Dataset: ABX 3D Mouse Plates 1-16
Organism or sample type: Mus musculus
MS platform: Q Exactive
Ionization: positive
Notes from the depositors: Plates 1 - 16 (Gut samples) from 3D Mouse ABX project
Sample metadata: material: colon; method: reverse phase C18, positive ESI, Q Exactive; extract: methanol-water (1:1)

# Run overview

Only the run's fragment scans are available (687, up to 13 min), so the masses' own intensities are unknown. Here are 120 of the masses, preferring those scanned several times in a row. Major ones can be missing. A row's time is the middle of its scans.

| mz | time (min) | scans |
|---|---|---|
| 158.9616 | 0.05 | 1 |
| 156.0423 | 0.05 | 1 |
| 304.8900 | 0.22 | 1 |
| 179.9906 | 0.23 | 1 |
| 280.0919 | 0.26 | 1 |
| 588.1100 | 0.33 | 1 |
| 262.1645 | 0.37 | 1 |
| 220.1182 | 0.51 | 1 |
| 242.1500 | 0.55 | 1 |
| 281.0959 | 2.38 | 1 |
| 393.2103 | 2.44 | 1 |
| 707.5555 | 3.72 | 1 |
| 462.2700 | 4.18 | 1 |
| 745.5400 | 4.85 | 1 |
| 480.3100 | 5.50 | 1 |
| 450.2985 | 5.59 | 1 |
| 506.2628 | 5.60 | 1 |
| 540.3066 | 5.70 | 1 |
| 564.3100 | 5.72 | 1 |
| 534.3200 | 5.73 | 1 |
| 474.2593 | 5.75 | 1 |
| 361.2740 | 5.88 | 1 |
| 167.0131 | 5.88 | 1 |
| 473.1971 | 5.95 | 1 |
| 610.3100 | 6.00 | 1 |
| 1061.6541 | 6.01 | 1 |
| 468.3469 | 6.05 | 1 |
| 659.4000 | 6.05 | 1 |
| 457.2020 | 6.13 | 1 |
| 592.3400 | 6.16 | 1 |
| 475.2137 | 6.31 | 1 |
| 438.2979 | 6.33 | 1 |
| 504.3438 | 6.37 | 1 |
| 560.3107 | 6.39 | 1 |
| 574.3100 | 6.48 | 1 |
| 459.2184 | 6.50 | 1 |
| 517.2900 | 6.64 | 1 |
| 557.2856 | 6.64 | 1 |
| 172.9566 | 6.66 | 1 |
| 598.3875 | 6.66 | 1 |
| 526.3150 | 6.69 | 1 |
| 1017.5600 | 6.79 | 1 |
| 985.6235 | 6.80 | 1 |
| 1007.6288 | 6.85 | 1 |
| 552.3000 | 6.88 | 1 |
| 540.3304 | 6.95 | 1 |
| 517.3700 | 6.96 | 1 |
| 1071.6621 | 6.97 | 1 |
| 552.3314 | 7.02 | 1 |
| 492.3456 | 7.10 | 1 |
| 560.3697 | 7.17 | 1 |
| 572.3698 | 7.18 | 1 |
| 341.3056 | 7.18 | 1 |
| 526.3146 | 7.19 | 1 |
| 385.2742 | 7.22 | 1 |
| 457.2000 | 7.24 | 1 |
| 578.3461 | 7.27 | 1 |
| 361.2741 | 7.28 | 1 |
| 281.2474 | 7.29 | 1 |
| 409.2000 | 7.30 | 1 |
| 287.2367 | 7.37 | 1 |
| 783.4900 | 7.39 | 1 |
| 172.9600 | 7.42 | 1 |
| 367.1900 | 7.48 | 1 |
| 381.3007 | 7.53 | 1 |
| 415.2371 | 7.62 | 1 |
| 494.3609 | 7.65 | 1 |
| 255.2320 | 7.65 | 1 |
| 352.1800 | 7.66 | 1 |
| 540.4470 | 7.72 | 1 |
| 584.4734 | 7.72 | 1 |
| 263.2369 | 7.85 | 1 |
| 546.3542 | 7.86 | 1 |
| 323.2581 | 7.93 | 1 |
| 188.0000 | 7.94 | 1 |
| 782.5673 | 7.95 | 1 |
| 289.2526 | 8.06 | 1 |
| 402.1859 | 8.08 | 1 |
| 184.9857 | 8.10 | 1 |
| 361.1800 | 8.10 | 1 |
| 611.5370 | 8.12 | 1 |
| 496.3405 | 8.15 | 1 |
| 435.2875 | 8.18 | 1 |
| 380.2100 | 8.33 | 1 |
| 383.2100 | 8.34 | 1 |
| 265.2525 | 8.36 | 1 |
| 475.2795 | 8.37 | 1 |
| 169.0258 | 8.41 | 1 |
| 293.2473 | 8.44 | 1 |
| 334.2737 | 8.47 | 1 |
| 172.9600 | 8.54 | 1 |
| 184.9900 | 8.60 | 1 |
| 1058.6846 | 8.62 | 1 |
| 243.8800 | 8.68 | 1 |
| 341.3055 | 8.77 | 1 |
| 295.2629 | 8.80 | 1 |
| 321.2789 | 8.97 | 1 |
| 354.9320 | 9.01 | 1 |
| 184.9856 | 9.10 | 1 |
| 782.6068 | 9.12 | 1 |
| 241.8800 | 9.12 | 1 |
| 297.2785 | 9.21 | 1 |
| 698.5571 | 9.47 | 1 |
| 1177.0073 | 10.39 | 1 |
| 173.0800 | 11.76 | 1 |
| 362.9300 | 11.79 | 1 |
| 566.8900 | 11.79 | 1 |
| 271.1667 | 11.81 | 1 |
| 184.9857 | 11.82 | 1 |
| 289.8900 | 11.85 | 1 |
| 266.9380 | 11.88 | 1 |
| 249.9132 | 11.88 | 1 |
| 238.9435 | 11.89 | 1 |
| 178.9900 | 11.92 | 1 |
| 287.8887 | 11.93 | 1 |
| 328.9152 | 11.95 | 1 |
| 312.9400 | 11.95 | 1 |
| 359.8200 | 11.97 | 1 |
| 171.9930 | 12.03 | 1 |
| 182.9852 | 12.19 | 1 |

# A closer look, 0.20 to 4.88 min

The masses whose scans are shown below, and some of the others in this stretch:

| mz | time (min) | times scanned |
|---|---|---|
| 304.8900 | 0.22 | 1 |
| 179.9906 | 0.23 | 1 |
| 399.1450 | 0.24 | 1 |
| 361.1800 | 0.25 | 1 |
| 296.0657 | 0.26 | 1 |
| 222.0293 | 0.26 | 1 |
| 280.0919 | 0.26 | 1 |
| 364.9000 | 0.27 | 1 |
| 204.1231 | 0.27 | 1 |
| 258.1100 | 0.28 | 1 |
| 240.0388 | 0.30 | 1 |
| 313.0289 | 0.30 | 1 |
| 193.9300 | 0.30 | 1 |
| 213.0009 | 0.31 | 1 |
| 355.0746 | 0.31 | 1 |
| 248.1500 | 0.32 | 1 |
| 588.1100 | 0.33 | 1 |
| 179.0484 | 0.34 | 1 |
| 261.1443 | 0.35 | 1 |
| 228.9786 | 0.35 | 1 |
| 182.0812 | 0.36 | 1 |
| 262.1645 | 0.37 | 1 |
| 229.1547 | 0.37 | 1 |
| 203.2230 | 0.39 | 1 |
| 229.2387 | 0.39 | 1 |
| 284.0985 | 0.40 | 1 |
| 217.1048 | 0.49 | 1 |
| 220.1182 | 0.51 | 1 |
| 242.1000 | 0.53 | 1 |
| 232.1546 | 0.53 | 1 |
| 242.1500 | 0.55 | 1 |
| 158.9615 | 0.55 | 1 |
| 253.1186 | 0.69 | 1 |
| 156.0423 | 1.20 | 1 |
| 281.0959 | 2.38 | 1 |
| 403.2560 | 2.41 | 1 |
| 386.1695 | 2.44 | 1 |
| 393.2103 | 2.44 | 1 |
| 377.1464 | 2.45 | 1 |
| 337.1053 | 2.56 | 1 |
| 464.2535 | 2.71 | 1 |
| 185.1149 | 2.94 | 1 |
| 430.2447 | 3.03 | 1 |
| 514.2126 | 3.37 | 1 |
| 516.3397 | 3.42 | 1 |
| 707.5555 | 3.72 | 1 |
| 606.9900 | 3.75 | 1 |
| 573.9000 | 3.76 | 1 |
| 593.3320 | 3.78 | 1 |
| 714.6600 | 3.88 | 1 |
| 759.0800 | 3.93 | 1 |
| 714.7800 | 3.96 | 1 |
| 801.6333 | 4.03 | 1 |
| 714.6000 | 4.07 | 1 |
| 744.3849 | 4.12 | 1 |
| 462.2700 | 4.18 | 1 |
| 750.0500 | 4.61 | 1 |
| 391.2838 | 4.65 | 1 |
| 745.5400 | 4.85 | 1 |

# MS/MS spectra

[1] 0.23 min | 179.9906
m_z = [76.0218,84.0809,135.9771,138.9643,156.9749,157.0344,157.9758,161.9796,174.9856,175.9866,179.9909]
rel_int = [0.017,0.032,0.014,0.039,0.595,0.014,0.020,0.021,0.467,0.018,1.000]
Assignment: Likely inorganic or metal-containing ion.

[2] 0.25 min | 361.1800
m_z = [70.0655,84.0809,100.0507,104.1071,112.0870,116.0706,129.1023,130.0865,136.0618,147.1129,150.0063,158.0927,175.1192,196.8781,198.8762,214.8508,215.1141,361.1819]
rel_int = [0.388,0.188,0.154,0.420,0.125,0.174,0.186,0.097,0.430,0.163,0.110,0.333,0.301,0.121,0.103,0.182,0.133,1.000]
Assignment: Small ions: 158.0927 C6H12N3O2+, 147.1129 C6H15N2O2+, 136.0618 C5H6N5+, 130.0865 C6H12NO2+, 129.1023 C6H13N2O+, 116.0706 C5H10NO2+, 112.0870 C5H10N3+, 104.1071 C5H14NO+, 100.0507 C3H6N3O+, 84.0809 C5H10N+, 70.0655 C4H8N+. Possible markers: 136.0618 (protonated adenine), 104.1071 (choline), 84.0809 (lysine or pipecolate immonium).

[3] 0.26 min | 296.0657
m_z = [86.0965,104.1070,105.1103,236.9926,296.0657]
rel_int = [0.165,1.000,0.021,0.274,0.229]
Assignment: [M+K]+ of C8H20NO6P, probably Glycero-3-phosphocholine, C[N+](C)(C)CCOP(=O)([O-])OCC(O)CO. Likely class: Glycerophospholipids.
Possible structures for C8H20NO6P [M+K]+ (probability):
  Glycero-3-phosphocholine, C[N+](C)(C)CCOP(=O)([O-])OCC(O)CO (0.87)
  something else (0.13)
Peaks:
  m/z 86.0965 C5H12N+
  m/z 104.1070 C5H14NO+ choline
  m/z 236.9926 C5H11KO6P+ (*CCOP(=O)([O-])OCC(O)CO)
  m/z 296.0657 precursor

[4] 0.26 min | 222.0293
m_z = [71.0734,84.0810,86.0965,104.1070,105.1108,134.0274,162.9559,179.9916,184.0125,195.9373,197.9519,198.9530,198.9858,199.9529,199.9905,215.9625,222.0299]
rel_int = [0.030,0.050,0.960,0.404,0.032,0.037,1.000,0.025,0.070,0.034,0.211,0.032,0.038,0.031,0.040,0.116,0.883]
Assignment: [M+K]+ of C5H14NO4P; best candidate, uncertain: Phosphocholine, C[N+](C)(C)CCOP(=O)([O-])O.
Possible structures for C5H14NO4P [M+K]+ (probability):
  Phosphocholine, C[N+](C)(C)CCOP(=O)([O-])O (0.63)
  something else (0.37)
Peaks:
  m/z 84.0810 C5H10N+
  m/z 86.0965 C5H12N+
  m/z 104.1070 C5H14NO+
  m/z 162.9559 C2H5KO4P+ loss of C3H9N
  m/z 222.0299 precursor

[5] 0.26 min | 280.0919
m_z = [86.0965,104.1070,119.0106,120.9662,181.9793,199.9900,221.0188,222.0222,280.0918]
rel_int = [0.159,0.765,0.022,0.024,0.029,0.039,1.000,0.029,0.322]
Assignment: Elutes with scan 3, and together they fit one molecule, C8H20NO6P, as [M+K]+ there and [M+Na]+ here. Best structure, with high confidence: Glycero-3-phosphocholine, C[N+](C)(C)CCOP(=O)([O-])OCC(O)CO (C8H20NO6P, [M+Na]+). Likely class: Glycerophospholipids.
Possible structures for C8H20NO6P [M+Na]+ (probability):
  Glycero-3-phosphocholine, C[N+](C)(C)CCOP(=O)([O-])OCC(O)CO (0.98)
  something else (0.02)
Peaks:
  m/z 86.0965 C5H12N+
  m/z 104.1070 C5H14NO+ choline
  m/z 221.0188 C5H11NaO6P+ (*CCOP(=O)([O-])OCC(O)CO)
  m/z 280.0918 precursor

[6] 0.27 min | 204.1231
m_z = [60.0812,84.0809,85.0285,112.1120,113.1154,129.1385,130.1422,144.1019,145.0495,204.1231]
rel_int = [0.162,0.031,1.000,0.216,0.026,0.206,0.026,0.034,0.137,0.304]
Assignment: [M]+ of C9H18NO4; a weak lead is Acetylcarnitine, CC(=O)OC(CC(=O)O)C[N+](C)(C)C or something close to it.
Peaks:
  m/z 60.0812 C3H10N+
  m/z 85.0285 C4H5O2+
  m/z 112.1120 C7H14N+ loss of C2H4O4
  m/z 145.0495 C6H9O4+ loss of C3H9N
  m/z 204.1231 precursor

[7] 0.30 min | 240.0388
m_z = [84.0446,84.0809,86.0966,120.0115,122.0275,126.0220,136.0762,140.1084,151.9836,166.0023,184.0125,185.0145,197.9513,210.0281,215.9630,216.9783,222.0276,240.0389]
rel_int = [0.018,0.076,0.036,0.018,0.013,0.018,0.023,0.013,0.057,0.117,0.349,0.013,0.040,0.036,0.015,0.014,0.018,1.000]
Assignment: Likely metal adduct ion.

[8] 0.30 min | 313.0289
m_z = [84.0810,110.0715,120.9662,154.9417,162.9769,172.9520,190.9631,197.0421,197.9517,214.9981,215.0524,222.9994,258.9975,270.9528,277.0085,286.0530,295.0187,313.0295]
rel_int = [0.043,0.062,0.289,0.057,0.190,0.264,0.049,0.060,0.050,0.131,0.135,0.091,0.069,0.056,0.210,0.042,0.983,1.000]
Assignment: Losses from the precursor: H2O to 295.0187, 2 H2O to 277.0085, H3PO4 to 215.0524. Small ions: 110.0715 C5H8N3+.

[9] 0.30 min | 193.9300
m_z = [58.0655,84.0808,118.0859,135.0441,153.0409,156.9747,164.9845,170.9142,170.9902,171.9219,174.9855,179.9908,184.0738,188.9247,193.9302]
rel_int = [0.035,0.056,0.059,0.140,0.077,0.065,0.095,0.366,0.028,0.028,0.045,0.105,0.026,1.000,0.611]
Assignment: Likely inorganic or metal-containing ion.

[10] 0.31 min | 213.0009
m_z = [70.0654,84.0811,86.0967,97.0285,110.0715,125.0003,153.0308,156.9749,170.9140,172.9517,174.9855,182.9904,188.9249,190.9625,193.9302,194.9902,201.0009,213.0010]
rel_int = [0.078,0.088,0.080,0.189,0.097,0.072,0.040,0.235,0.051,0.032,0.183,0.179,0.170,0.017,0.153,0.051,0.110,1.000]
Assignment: Likely metal adduct ion.

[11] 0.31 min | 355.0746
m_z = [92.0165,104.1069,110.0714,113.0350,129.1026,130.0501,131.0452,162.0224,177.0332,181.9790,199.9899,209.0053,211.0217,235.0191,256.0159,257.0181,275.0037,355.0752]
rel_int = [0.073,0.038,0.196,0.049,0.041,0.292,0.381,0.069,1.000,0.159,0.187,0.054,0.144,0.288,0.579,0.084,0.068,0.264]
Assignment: [M+H]+ of C10H18N4O6S2; probably Cys-Gly disulfide, NC(CSSCC(N)C(=O)NCC(=O)O)C(=O)NCC(=O)O or a near isomer. Likely class: Carboxylic acids and derivatives.
Peaks:
  m/z 92.0165 C2H6NOS+
  m/z 110.0714 C5H8N3+
  m/z 113.0350 C4H5N2O2+
  m/z 129.1026 C6H13N2O+
  m/z 130.0501 C5H8NO3+
  m/z 131.0452 C4H7N2O3+
  m/z 162.0224 C5H8NO3S+
  m/z 177.0332 C5H9N2O3S+
  m/z 209.0053 C5H9N2O3S2+
  m/z 211.0217 C5H11N2O3S2+
  m/z 355.0752 precursor

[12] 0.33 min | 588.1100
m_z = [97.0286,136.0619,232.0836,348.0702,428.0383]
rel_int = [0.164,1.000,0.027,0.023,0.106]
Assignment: [M+H]+ of C17H27N5O14P2; probably CCOC1OC(COP(=O)(O)OP(=O)(O)OCC2OC(n3cnc4c(N)ncnc43)C(O)C2O)C(O)C1O or a near isomer. Likely class: Purine nucleotides.
Peaks:
  m/z 97.0286 C5H5O2+
  m/z 136.0619 C5H6N5+

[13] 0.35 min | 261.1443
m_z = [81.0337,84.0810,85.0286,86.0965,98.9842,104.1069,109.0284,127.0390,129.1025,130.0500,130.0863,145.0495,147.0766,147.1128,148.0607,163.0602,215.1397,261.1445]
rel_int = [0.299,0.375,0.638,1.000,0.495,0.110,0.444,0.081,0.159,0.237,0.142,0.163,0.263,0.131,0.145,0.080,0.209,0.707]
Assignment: C11H21N2O5+; most likely C11H20N2O5 as [M+H]+. No structure assigned.
Peaks:
  m/z 81.0337 C5H5O+
  m/z 84.0810 C5H10N+
  m/z 85.0286 C4H5O2+
  m/z 86.0965 C5H12N+
  m/z 104.1069 C5H14NO+
  m/z 109.0284 C6H5O2+
  m/z 127.0390 C6H7O3+
  m/z 129.1025 C6H13N2O+
  m/z 130.0500 C5H8NO3+
  m/z 130.0863 C6H12NO2+
  m/z 145.0495 C6H9O4+
  m/z 147.0766 C5H11N2O3+
  m/z 147.1128 C6H15N2O2+
  m/z 148.0607 C5H10NO4+
  m/z 163.0602 C6H11O5+ loss of C5H10N2
  m/z 215.1397 C10H19N2O3+ loss of CH2O2
  m/z 261.1445 precursor

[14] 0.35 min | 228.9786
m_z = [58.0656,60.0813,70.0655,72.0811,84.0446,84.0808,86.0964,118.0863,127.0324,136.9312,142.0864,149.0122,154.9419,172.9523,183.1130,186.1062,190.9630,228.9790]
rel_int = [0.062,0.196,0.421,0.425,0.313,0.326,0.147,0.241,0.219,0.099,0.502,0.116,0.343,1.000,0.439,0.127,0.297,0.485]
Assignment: Likely inorganic or metal-containing ion. This scan alone may not settle the call.

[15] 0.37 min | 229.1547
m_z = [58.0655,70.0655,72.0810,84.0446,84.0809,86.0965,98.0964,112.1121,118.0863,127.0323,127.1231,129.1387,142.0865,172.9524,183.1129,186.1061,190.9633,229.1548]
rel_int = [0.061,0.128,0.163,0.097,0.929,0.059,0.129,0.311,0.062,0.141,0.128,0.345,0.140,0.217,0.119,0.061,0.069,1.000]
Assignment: Ion formula probably C11H21N2O3+.
Peaks:
  m/z 58.0655 C3H8N+
  m/z 70.0655 C4H8N+
  m/z 72.0810 C4H10N+
  m/z 84.0446 C4H6NO+
  m/z 84.0809 C5H10N+
  m/z 86.0965 C5H12N+
  m/z 98.0964 C6H12N+
  m/z 112.1121 C7H14N+
  m/z 118.0863 C5H12NO2+
  m/z 127.1231 C7H15N2+
  m/z 129.1387 C7H17N2+
  m/z 142.0865 C7H12NO2+ loss of C4H9NO
  m/z 183.1129 C9H15N2O2+ loss of C2H6O
  m/z 229.1548 precursor

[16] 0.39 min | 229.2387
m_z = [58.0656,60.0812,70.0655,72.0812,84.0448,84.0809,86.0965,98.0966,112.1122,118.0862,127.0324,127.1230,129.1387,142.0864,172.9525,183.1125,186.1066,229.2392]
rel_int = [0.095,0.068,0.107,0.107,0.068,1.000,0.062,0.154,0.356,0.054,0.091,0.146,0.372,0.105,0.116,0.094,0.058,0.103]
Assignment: C12H29N4+; most likely C12H28N4 as [M+H]+. No structure assigned. Likely class: Organonitrogen compounds.
Possible structures for C12H28N4 [M+H]+ (probability):
  CC=NCCCNCCCCNCCCN (0.10)
  1,4,8,13-tetrazacyclohexadecane, C1CCNCCCNCCNCCCNC1 (0.07)
  something else (0.83)
Peaks:
  m/z 58.0656 C3H8N+
  m/z 60.0812 C3H10N+
  m/z 70.0655 C4H8N+
  m/z 72.0812 C4H10N+
  m/z 84.0809 C5H10N+
  m/z 86.0965 C5H12N+
  m/z 98.0966 C6H12N+
  m/z 112.1122 C7H14N+
  m/z 127.1230 C7H15N2+
  m/z 129.1387 C7H17N2+
  m/z 229.2392 precursor

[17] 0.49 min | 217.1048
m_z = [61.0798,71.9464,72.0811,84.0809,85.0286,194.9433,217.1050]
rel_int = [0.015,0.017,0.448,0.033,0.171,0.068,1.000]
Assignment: Likely inorganic or metal-containing ion. This scan alone may not settle the call.

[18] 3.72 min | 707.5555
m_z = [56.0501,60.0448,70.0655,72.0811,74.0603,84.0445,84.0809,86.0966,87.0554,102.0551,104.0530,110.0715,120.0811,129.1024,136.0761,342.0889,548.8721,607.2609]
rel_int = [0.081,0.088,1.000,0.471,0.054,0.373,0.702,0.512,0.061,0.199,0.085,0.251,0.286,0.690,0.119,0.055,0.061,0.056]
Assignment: Small ions: 136.0761 C8H10NO+, 129.1024 C6H13N2O+, 120.0811 C8H10N+, 110.0715 C5H8N3+, 102.0551 C4H8NO2+, 87.0554 C3H7N2O+, 86.0966 C5H12N+, 84.0809 C5H10N+, 84.0445 C4H6NO+, 74.0603 C3H8NO+, 72.0811 C4H10N+, 70.0655 C4H8N+, 60.0448 C2H6NO+, 56.0501 C3H6N+. Possible markers: 120.0811 (phenylalanine immonium), 110.0715 (histidine immonium), 86.0966 (leucine or isoleucine immonium). Ranked ion formulas (unconfirmed): C41H75N2O7+ 0.14.

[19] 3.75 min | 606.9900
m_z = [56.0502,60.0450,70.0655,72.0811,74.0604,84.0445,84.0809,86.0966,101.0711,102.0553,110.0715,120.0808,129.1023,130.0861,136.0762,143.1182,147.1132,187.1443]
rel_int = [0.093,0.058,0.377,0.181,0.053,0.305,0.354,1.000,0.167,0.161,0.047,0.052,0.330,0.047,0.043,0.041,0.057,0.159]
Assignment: Small ions: 147.1132 C6H15N2O2+, 129.1023 C6H13N2O+, 120.0808 C8H10N+, 102.0553 C4H8NO2+, 101.0711 C4H9N2O+, 86.0966 C5H12N+, 84.0809 C5H10N+, 84.0445 C4H6NO+, 74.0604 C3H8NO+, 72.0811 C4H10N+, 70.0655 C4H8N+, 60.0450 C2H6NO+, 56.0502 C3H6N+. Possible markers: 86.0966 (leucine or isoleucine immonium), 84.0809 (lysine or pipecolate immonium), 84.0445 (glutamate or glutamine fragment).

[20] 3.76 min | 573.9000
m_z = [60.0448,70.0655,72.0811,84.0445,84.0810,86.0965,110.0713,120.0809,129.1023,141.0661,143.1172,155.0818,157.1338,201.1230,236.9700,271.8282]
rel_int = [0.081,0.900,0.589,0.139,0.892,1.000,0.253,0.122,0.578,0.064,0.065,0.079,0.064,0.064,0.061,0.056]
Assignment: Small ions: 157.1338 C8H17N2O+, 155.0818 C7H11N2O2+, 141.0661 C6H9N2O2+, 129.1023 C6H13N2O+, 120.0809 C8H10N+, 110.0713 C5H8N3+, 86.0965 C5H12N+, 84.0810 C5H10N+, 84.0445 C4H6NO+, 72.0811 C4H10N+, 70.0655 C4H8N+, 60.0448 C2H6NO+. Possible markers: 110.0713 (histidine immonium), 86.0965 (leucine or isoleucine immonium), 84.0810 (lysine or pipecolate immonium).

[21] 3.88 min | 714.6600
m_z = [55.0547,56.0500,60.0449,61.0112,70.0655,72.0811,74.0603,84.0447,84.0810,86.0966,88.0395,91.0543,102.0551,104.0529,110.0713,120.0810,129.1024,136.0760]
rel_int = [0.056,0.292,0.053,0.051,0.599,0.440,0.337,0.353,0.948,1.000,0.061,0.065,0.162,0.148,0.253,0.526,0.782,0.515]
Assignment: Small ions: 136.0760 C8H10NO+, 129.1024 C6H13N2O+, 120.0810 C8H10N+, 110.0713 C5H8N3+, 102.0551 C4H8NO2+, 91.0543 C7H7+, 88.0395 C3H6NO2+, 86.0966 C5H12N+, 84.0810 C5H10N+, 84.0447 C4H6NO+, 74.0603 C3H8NO+, 72.0811 C4H10N+, 70.0655 C4H8N+, 60.0449 C2H6NO+, 56.0500 C3H6N+, 55.0547 C4H7+. Possible markers: 136.0760 (tyrosine immonium), 120.0810 (phenylalanine immonium), 110.0713 (histidine immonium).

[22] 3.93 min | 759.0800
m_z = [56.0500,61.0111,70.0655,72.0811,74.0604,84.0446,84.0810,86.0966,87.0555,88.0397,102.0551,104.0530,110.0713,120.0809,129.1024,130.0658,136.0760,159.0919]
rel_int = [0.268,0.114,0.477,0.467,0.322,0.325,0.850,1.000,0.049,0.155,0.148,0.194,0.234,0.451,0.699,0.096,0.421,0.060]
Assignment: Small ions: 159.0919 C10H11N2+, 136.0760 C8H10NO+, 130.0658 C9H8N+, 129.1024 C6H13N2O+, 120.0809 C8H10N+, 110.0713 C5H8N3+, 102.0551 C4H8NO2+, 88.0397 C3H6NO2+, 86.0966 C5H12N+, 84.0810 C5H10N+, 84.0446 C4H6NO+, 74.0604 C3H8NO+, 72.0811 C4H10N+, 70.0655 C4H8N+, 56.0500 C3H6N+. Possible markers: 136.0760 (tyrosine immonium), 120.0809 (phenylalanine immonium), 110.0713 (histidine immonium).

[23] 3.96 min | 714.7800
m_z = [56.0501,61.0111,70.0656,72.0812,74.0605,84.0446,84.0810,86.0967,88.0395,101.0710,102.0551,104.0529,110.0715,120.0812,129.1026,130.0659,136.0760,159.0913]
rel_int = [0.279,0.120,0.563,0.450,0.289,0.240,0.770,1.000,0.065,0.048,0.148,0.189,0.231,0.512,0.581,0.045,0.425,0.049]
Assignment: Small ions: 136.0760 C8H10NO+, 129.1026 C6H13N2O+, 120.0812 C8H10N+, 110.0715 C5H8N3+, 102.0551 C4H8NO2+, 88.0395 C3H6NO2+, 86.0967 C5H12N+, 84.0810 C5H10N+, 84.0446 C4H6NO+, 74.0605 C3H8NO+, 72.0812 C4H10N+, 70.0656 C4H8N+, 56.0501 C3H6N+. Possible markers: 136.0760 (tyrosine immonium), 120.0812 (phenylalanine immonium), 110.0715 (histidine immonium).

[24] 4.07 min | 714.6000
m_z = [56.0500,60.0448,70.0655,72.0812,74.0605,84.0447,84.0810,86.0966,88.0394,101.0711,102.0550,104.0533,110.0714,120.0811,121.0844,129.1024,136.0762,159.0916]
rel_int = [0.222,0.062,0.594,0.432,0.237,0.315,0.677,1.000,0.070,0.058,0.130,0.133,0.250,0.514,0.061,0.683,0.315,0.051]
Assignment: Small ions: 159.0916 C10H11N2+, 136.0762 C8H10NO+, 129.1024 C6H13N2O+, 120.0811 C8H10N+, 110.0714 C5H8N3+, 102.0550 C4H8NO2+, 101.0711 C4H9N2O+, 88.0394 C3H6NO2+, 86.0966 C5H12N+, 84.0810 C5H10N+, 84.0447 C4H6NO+, 74.0605 C3H8NO+, 72.0812 C4H10N+, 70.0655 C4H8N+, 60.0448 C2H6NO+, 56.0500 C3H6N+. Possible markers: 136.0762 (tyrosine immonium), 120.0811 (phenylalanine immonium), 110.0714 (histidine immonium). Ranked ion formulas (unconfirmed): C40H80N3O7+ 0.46.

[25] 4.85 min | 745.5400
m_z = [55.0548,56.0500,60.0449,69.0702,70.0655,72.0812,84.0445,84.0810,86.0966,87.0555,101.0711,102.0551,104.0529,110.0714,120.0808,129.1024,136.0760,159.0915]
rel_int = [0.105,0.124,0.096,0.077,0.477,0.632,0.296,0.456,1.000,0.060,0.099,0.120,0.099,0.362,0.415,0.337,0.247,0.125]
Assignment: Small ions: 159.0915 C10H11N2+, 136.0760 C8H10NO+, 129.1024 C6H13N2O+, 120.0808 C8H10N+, 110.0714 C5H8N3+, 102.0551 C4H8NO2+, 101.0711 C4H9N2O+, 87.0555 C3H7N2O+, 86.0966 C5H12N+, 84.0810 C5H10N+, 84.0445 C4H6NO+, 72.0812 C4H10N+, 70.0655 C4H8N+, 69.0702 C5H9+, 60.0449 C2H6NO+, 56.0500 C3H6N+, 55.0548 C4H7+. Possible markers: 136.0760 (tyrosine immonium), 120.0808 (phenylalanine immonium), 110.0714 (histidine immonium).

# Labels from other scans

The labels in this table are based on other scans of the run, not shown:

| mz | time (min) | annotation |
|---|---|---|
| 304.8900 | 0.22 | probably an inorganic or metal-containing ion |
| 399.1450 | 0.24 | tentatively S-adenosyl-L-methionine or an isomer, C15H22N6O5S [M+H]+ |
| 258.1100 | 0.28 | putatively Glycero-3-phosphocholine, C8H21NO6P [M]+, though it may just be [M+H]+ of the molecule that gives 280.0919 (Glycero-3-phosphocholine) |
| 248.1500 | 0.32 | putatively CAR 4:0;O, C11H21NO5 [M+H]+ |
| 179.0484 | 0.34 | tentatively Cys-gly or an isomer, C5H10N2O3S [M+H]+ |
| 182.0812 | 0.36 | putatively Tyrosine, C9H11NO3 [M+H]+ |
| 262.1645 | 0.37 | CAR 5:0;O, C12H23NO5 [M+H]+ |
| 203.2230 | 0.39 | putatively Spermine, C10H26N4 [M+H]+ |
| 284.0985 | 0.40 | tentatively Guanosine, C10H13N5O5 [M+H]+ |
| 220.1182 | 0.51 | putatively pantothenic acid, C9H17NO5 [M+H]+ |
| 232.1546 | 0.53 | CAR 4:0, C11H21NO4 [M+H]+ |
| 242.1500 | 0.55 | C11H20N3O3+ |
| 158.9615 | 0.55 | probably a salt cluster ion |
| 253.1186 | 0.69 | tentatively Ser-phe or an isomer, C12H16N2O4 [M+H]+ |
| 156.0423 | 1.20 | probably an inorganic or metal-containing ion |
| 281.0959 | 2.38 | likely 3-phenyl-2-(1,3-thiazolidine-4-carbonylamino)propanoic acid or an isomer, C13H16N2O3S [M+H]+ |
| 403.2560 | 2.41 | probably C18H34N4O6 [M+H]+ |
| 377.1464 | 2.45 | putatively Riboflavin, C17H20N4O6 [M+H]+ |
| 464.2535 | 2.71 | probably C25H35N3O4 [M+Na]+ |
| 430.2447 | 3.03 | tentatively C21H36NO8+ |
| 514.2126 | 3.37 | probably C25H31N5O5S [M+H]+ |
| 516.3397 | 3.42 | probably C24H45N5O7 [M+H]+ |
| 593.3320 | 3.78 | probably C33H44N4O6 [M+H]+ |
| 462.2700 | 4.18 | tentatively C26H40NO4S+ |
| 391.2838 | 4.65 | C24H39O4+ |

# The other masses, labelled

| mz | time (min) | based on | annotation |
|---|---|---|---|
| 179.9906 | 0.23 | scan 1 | probably an inorganic or metal-containing ion |
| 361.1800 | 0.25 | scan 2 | unknown |
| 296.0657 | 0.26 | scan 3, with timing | probably [M+K]+ of the molecule that gives 280.0919 (Glycero-3-phosphocholine) |
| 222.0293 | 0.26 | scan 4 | tentatively Phosphocholine, C5H14NO4P [M+K]+ |
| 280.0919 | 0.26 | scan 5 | Glycero-3-phosphocholine, C8H20NO6P [M+Na]+ |
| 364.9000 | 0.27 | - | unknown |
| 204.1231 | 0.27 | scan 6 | tentatively Acetylcarnitine or an isomer, C9H18NO4 [M]+ |
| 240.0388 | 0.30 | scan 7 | probably a metal adduct ion |
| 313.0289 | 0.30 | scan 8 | unknown |
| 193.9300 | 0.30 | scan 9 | probably an inorganic or metal-containing ion |
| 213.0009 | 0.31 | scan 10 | probably a metal adduct ion |
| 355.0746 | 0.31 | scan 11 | likely Cys-Gly disulfide or an isomer, C10H18N4O6S2 [M+H]+ |
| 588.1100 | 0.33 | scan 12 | likely CCOC1OC(COP(=O)(O)OP(=O)(O)OCC2OC(n3cnc4c(N)ncnc43)C(O)C2O)C(O)C1O or an isomer, C17H27N5O14P2 [M+H]+ |
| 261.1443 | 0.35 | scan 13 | probably C11H20N2O5 [M+H]+ |
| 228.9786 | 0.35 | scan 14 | probably an inorganic or metal-containing ion |
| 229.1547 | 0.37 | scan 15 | tentatively C11H21N2O3+ |
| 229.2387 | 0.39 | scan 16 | probably C12H28N4 [M+H]+ |
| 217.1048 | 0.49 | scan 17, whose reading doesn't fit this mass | unknown |
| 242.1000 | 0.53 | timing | probably [M+Na]+ of the molecule that gives 220.1182 (putatively pantothenic acid) |
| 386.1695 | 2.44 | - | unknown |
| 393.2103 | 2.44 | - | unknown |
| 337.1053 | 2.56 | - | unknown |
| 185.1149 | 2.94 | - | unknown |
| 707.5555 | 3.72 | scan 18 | unknown |
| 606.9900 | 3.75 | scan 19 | unknown |
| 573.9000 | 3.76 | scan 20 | unknown |
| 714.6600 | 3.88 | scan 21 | unknown |
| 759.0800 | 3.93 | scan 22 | unknown |
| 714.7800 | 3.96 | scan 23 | unknown |
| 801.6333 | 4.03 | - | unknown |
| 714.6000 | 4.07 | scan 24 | unknown |
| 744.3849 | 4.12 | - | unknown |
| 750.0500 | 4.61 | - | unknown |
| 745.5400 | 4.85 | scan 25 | unknown |

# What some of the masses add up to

- At 0.26 min, 2 masses probably come from one molecule, Glycero-3-phosphocholine (C8H20NO6P): 280.0919 [M+Na]+ and 296.0657 [M+K]+.
- At 0.51 min, 2 masses probably come from one molecule, putatively pantothenic acid (C9H17NO5): 220.1182 [M+H]+ and 242.1000 [M+Na]+.